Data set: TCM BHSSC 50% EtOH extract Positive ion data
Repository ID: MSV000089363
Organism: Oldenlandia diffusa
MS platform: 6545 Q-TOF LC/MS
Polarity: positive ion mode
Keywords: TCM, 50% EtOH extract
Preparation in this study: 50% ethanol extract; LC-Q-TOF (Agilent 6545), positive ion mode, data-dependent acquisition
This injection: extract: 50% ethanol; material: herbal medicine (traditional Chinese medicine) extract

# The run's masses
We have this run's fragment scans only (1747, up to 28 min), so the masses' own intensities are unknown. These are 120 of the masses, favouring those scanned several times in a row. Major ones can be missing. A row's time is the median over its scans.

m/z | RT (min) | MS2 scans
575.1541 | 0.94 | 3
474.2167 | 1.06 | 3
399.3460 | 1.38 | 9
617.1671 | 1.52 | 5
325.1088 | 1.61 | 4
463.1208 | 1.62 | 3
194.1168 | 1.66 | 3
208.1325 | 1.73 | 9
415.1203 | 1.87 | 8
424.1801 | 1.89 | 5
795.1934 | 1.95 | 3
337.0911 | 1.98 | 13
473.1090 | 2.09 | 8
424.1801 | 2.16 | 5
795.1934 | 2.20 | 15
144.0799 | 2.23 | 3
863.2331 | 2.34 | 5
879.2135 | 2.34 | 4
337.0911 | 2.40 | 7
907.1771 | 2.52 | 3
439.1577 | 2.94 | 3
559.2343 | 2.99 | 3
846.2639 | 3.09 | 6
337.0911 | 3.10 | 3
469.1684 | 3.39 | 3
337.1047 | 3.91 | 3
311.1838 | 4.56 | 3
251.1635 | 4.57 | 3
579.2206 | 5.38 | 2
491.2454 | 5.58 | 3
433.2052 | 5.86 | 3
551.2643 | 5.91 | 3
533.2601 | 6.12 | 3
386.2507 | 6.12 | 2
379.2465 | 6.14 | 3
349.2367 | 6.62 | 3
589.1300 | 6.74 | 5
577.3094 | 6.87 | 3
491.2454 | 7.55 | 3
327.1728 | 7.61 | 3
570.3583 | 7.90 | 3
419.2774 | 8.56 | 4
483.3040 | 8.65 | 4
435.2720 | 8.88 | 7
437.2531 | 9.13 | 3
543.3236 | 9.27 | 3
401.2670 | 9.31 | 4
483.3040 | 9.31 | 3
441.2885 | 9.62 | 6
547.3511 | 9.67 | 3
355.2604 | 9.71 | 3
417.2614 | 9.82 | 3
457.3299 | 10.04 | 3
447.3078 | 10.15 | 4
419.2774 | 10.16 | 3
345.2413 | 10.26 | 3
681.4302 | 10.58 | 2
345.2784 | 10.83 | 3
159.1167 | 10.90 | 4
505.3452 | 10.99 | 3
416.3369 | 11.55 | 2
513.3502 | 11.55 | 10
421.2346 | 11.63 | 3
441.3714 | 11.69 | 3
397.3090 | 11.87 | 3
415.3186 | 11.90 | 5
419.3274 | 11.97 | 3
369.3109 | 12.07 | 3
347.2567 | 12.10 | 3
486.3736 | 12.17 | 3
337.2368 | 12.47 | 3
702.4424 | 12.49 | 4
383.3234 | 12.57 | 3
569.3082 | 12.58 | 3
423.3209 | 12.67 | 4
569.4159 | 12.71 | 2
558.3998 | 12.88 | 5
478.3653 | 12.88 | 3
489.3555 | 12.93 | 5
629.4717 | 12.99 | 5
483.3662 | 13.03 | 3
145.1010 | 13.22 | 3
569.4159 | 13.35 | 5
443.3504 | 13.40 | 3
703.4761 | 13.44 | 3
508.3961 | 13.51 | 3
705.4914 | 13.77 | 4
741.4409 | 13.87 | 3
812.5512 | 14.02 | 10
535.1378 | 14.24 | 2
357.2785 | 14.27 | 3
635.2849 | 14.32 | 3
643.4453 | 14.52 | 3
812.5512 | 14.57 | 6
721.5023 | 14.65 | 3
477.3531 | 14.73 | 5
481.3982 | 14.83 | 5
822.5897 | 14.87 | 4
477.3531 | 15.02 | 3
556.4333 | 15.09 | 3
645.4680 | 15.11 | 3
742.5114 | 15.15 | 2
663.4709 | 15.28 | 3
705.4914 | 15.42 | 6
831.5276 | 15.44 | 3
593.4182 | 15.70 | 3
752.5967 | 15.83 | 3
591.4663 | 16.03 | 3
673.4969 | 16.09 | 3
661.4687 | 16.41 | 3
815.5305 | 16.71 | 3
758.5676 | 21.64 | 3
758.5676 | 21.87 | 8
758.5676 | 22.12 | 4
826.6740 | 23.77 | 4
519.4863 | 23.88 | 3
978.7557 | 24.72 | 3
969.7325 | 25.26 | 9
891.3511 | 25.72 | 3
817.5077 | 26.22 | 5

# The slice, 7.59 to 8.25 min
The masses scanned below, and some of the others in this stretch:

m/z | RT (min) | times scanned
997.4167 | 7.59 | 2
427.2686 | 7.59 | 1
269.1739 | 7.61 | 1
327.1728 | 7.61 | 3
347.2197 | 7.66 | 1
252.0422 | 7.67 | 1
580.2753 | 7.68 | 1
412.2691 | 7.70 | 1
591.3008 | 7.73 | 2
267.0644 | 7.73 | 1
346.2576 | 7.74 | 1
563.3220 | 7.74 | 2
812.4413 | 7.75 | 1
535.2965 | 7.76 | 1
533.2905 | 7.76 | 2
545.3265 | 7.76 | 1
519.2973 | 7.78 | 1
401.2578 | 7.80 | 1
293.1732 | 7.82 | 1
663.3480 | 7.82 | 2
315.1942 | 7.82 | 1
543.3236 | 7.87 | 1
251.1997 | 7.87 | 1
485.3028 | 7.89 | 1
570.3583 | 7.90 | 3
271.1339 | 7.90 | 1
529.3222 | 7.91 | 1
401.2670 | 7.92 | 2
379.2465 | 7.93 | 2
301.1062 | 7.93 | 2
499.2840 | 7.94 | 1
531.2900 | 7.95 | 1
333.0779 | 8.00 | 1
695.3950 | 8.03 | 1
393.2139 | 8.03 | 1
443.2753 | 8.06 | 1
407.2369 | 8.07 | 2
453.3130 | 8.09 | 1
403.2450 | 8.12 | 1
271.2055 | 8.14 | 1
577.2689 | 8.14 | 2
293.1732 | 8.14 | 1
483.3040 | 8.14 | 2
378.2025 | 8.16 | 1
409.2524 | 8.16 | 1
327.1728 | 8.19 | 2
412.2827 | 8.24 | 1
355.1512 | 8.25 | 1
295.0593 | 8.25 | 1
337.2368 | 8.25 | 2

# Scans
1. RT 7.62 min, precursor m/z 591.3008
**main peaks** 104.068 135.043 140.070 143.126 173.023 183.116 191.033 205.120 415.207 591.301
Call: No confident match or formula.

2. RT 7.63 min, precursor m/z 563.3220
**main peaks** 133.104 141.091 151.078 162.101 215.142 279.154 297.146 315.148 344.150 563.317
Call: Low-mass fragments fit 141.091 C8H13O2+.

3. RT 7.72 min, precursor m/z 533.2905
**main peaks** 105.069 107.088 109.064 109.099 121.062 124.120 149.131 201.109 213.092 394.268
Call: No annotation.

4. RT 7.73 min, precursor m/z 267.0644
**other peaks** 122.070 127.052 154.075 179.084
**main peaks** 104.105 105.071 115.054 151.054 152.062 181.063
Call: Ion formula probably C16H11O4+. Confidence 0.85.
Fragment ions: 115.054 = C9H7+; 127.052 = C10H7+; 151.054 = C12H7+; 179.084 = C14H11+ loss of C2O4; 181.063 = C13H9O+ loss of C3H2O3
Chance of each structure for C16H10O4 [M+H]+: xenygloxal, O=CC(=O)c1ccc(-c2ccc(C(=O)C=O)cc2)cc1, p=0.23; not listed, p=0.77

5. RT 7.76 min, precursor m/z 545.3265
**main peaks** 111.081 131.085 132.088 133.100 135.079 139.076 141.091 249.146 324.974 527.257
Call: Low-mass fragments fit 131.085 C10H11+, 111.081 C7H11O+.

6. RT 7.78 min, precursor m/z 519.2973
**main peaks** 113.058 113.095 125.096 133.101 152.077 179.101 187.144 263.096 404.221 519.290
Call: No confident match or formula.

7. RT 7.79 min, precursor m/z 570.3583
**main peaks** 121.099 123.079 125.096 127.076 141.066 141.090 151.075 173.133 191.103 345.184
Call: Low-mass fragments fit 173.133 C13H17+, 127.076 C7H11O2+.

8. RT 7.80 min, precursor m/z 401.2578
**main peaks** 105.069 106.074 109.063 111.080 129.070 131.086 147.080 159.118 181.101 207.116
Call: Low-mass fragments fit 131.086 C10H11+, 129.070 C10H9+.

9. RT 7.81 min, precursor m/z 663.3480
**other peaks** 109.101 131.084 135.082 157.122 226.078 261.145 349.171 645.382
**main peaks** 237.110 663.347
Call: Low-mass fragments fit 109.101 C8H13+.

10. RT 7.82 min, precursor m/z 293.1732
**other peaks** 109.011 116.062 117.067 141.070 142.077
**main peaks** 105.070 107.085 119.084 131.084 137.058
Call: Likely formula C17H24O4 ([M+H]+, ion C17H25O4+). Confidence 0.83.
Fragment ions: 105.070 = C8H9+; 107.085 = C8H11+; 119.084 = C9H11+; 137.058 = C8H9O2+; 141.070 = C11H9+

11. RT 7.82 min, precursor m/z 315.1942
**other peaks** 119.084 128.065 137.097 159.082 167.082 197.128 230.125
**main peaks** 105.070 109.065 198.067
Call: Likely formula C20H26O3 ([M+H]+, ion C20H27O3+). Confidence 0.81.
Fragment ions: 105.070 = C8H9+; 109.065 = C7H9O+; 119.084 = C9H11+

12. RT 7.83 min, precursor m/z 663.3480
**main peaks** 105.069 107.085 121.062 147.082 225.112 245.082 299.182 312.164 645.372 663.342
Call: Low-mass fragments fit 105.069 C8H9+.

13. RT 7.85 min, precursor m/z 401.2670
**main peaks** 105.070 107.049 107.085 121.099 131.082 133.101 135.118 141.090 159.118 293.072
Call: Ion formula probably C25H37O4+. Confidence 0.66.
Fragment ions: 105.070 = C8H9+; 107.049 = C7H7O+; 107.085 = C8H11+; 135.118 = C10H15+; 141.090 = C8H13O2+

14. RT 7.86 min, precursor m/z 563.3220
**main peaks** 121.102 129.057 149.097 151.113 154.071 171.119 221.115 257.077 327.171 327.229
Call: No annotation.

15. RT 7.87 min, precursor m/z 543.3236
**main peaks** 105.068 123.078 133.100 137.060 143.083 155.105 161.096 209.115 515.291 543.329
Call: Neutral losses: C2H4 to 515.291.

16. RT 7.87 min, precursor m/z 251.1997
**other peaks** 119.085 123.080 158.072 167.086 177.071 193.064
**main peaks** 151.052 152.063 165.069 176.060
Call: Low-mass fragments fit 119.085 C9H11+.

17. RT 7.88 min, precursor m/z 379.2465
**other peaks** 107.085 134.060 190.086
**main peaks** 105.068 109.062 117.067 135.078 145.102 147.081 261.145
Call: Ion formula probably C22H35O5+. Much of the strong signal is not assigned to this ion.

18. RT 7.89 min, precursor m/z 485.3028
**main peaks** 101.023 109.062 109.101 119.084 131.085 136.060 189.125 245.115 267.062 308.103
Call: Low-mass fragments fit 131.085 C10H11+, 109.101 C8H13+, 101.023 C4H5O3+.

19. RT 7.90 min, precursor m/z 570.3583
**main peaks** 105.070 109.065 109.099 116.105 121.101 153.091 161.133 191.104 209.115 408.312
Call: Low-mass fragments fit 161.133 C12H17+, 105.070 C8H9+.

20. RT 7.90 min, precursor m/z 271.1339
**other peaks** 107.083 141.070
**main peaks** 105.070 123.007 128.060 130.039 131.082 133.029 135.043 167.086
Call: Ion formula probably C17H19O3+. Confidence 0.59.
Fragment ions: 105.070 = C8H9+; 133.029 = C8H5O2+; 135.043 = C8H7O2+; 141.070 = C11H9+

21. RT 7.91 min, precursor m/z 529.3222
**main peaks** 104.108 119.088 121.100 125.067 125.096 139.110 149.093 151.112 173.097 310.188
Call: Low-mass fragments fit 104.108 C5H14NO+. Commonly read as 104.108 (choline), though other structures fit.

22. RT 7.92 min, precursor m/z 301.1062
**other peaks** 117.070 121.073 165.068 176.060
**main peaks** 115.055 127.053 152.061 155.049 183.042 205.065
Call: Ion formula probably C17H17O5+. Confidence 0.81.
Fragment ions: 117.070 = C9H9+; 127.053 = C10H7+; 155.049 = C11H7O+; 165.068 = C13H9+; 183.042 = C12H7O2+; 205.065 = C15H9O+

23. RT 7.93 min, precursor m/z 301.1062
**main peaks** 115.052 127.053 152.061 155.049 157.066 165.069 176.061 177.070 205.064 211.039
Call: Likely formula C17H16O5 ([M+H]+, ion C17H17O5+). Confidence 0.83.
Fragment ions: 127.053 = C10H7+; 155.049 = C11H7O+; 157.066 = C11H9O+; 165.069 = C13H9+; 177.070 = C14H9+; 205.064 = C15H9O+; 211.039 = C13H7O3+ loss of C4H10O2

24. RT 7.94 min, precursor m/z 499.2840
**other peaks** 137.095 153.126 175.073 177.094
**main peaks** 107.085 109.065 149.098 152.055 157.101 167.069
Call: Ion formula probably C22H39N6O7+. The call may need more than this one scan. Confidence 0.57.
Fragment ions: 107.085 = C8H11+; 109.065 = C7H9O+; 153.126 = C10H17O+; 157.101 = C12H13+; 167.069 = C9H11O3+; 175.073 = C7H7N6+

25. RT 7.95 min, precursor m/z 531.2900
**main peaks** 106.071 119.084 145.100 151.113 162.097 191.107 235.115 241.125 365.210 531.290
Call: Unassigned.

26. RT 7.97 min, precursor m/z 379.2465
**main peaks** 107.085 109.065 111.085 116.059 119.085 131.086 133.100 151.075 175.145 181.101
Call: Ion formula probably C22H35O5+. Confidence 0.82.
Fragment ions: 107.085 = C8H11+; 109.065 = C7H9O+; 119.085 = C9H11+; 131.086 = C10H11+; 151.075 = C9H11O2+; 181.101 = C14H13+

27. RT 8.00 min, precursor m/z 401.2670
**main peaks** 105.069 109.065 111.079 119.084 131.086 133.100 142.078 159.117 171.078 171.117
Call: Ion formula probably C25H37O4+. Confidence 0.66.
Fragment ions: 105.069 = C8H9+; 109.065 = C7H9O+; 111.079 = C7H11O+; 119.084 = C9H11+; 131.086 = C10H11+; 159.117 = C12H15+; 171.117 = C13H15+
Chance of each structure for C25H36O4 [M+H]+: Ophiobolin A, CC(C)=CC1CC(C)C2(CCC3(C)CC4C(C(=O)CC4(C)O)C(C=O)=CCC32)O1, p=0.46; not listed, p=0.54

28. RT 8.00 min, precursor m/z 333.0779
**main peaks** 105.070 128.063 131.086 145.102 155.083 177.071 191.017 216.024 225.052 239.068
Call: Low-mass fragments fit 145.102 C11H13+, 131.086 C10H11+, 105.070 C8H9+.

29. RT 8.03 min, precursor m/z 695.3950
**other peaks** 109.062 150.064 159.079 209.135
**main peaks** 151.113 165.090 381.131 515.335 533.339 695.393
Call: Neutral losses: C6H10O5 to 533.339, C6H12O6 to 515.335.

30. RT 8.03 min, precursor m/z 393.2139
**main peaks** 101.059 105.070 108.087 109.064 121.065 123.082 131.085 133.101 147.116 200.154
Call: Low-mass fragments fit 105.070 C8H9+.

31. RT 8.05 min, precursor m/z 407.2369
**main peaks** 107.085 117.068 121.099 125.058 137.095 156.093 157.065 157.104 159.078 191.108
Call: No annotation.

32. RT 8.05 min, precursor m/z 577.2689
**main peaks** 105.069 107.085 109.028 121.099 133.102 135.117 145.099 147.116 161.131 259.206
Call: Low-mass fragments fit 135.117 C10H15+, 107.085 C8H11+, 105.069 C8H9+.

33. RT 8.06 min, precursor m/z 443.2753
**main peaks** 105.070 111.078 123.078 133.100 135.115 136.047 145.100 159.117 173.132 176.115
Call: Low-mass fragments fit 173.132 C13H17+, 159.117 C12H15+, 105.070 C8H9+.

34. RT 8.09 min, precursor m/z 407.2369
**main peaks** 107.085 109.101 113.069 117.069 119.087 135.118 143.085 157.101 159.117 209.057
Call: Low-mass fragments fit 159.117 C12H15+, 157.101 C12H13+, 143.085 C11H11+, 135.118 C10H15+, 109.101 C8H13+.

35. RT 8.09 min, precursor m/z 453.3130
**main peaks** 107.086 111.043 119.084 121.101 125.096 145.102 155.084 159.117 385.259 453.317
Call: Low-mass fragments fit 159.117 C12H15+, 145.102 C11H13+, 107.086 C8H11+.

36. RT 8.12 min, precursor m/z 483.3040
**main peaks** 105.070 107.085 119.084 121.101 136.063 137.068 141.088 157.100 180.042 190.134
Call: Low-mass fragments fit 105.070 C8H9+.

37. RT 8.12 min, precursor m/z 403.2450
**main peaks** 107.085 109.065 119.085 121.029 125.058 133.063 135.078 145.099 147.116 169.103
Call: No confident match or formula.

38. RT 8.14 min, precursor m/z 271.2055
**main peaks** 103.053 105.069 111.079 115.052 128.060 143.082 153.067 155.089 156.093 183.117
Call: The ion is C19H27O+. Much of the strong signal is not assigned to this ion.

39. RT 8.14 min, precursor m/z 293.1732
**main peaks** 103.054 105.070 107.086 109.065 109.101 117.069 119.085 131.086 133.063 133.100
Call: Ion formula probably C17H25O4+. Confidence 0.58.
Fragment ions: 103.054 = C8H7+; 105.070 = C8H9+; 107.086 = C8H11+; 109.065 = C7H9O+; 109.101 = C8H13+; 117.069 = C9H9+; 119.085 = C9H11+; 131.086 = C10H11+

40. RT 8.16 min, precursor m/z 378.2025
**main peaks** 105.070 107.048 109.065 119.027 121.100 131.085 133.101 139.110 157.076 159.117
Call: Low-mass fragments fit 159.117 C12H15+, 109.065 C7H9O+, 105.070 C8H9+.

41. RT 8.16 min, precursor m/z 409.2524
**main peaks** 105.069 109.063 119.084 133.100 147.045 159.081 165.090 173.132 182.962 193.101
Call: Low-mass fragments fit 173.132 C13H17+.

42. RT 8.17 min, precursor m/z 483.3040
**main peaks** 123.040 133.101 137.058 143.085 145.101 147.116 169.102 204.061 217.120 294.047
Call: Low-mass fragments fit 145.101 C11H13+, 143.085 C11H11+.

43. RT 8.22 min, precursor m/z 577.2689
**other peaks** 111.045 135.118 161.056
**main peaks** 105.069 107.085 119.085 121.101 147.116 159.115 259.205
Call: Low-mass fragments fit 135.118 C10H15+, 111.045 C6H7O2+, 107.085 C8H11+.

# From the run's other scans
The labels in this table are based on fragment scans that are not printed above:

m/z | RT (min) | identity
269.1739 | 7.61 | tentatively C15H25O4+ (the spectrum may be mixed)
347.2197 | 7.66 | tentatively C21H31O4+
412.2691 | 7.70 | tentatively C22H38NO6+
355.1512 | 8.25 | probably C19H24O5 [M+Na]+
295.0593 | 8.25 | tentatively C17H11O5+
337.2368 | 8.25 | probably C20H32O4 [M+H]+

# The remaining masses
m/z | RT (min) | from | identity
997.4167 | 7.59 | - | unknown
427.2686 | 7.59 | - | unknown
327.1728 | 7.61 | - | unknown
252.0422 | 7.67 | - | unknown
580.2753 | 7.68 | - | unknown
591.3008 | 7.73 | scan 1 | unknown
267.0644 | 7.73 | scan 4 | tentatively C16H11O4+
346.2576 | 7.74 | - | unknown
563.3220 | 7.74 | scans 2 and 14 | unknown
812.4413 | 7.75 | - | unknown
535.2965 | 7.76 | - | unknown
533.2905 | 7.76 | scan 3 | unknown
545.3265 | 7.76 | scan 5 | unknown
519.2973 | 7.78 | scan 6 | unknown
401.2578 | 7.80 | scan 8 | unknown
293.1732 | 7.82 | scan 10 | probably C17H24O4 [M+H]+
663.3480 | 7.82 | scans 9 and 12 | unknown
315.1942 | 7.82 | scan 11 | probably C20H26O3 [M+H]+
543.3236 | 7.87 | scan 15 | unknown
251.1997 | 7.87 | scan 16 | unknown
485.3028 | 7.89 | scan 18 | unknown
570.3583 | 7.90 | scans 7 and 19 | unknown
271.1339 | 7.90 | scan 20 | tentatively C17H19O3+
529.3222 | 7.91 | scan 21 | unknown
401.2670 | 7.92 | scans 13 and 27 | tentatively C25H37O4+
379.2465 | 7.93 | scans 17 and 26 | tentatively C22H35O5+ (the spectrum may be mixed)
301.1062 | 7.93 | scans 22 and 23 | probably C17H16O5 [M+H]+
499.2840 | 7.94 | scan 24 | tentatively C22H39N6O7+
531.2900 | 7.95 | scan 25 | unknown
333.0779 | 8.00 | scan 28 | unknown
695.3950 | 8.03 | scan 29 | unknown
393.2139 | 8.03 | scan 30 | unknown
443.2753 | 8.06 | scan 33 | unknown
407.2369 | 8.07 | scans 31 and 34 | unknown
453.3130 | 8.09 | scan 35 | unknown
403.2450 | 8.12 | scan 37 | unknown
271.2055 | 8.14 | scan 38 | probably C19H27O+ (the spectrum may be mixed)
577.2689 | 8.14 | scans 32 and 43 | unknown
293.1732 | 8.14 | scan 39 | tentatively C17H25O4+
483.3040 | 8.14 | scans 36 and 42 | unknown
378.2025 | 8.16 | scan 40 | unknown
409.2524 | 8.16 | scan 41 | unknown
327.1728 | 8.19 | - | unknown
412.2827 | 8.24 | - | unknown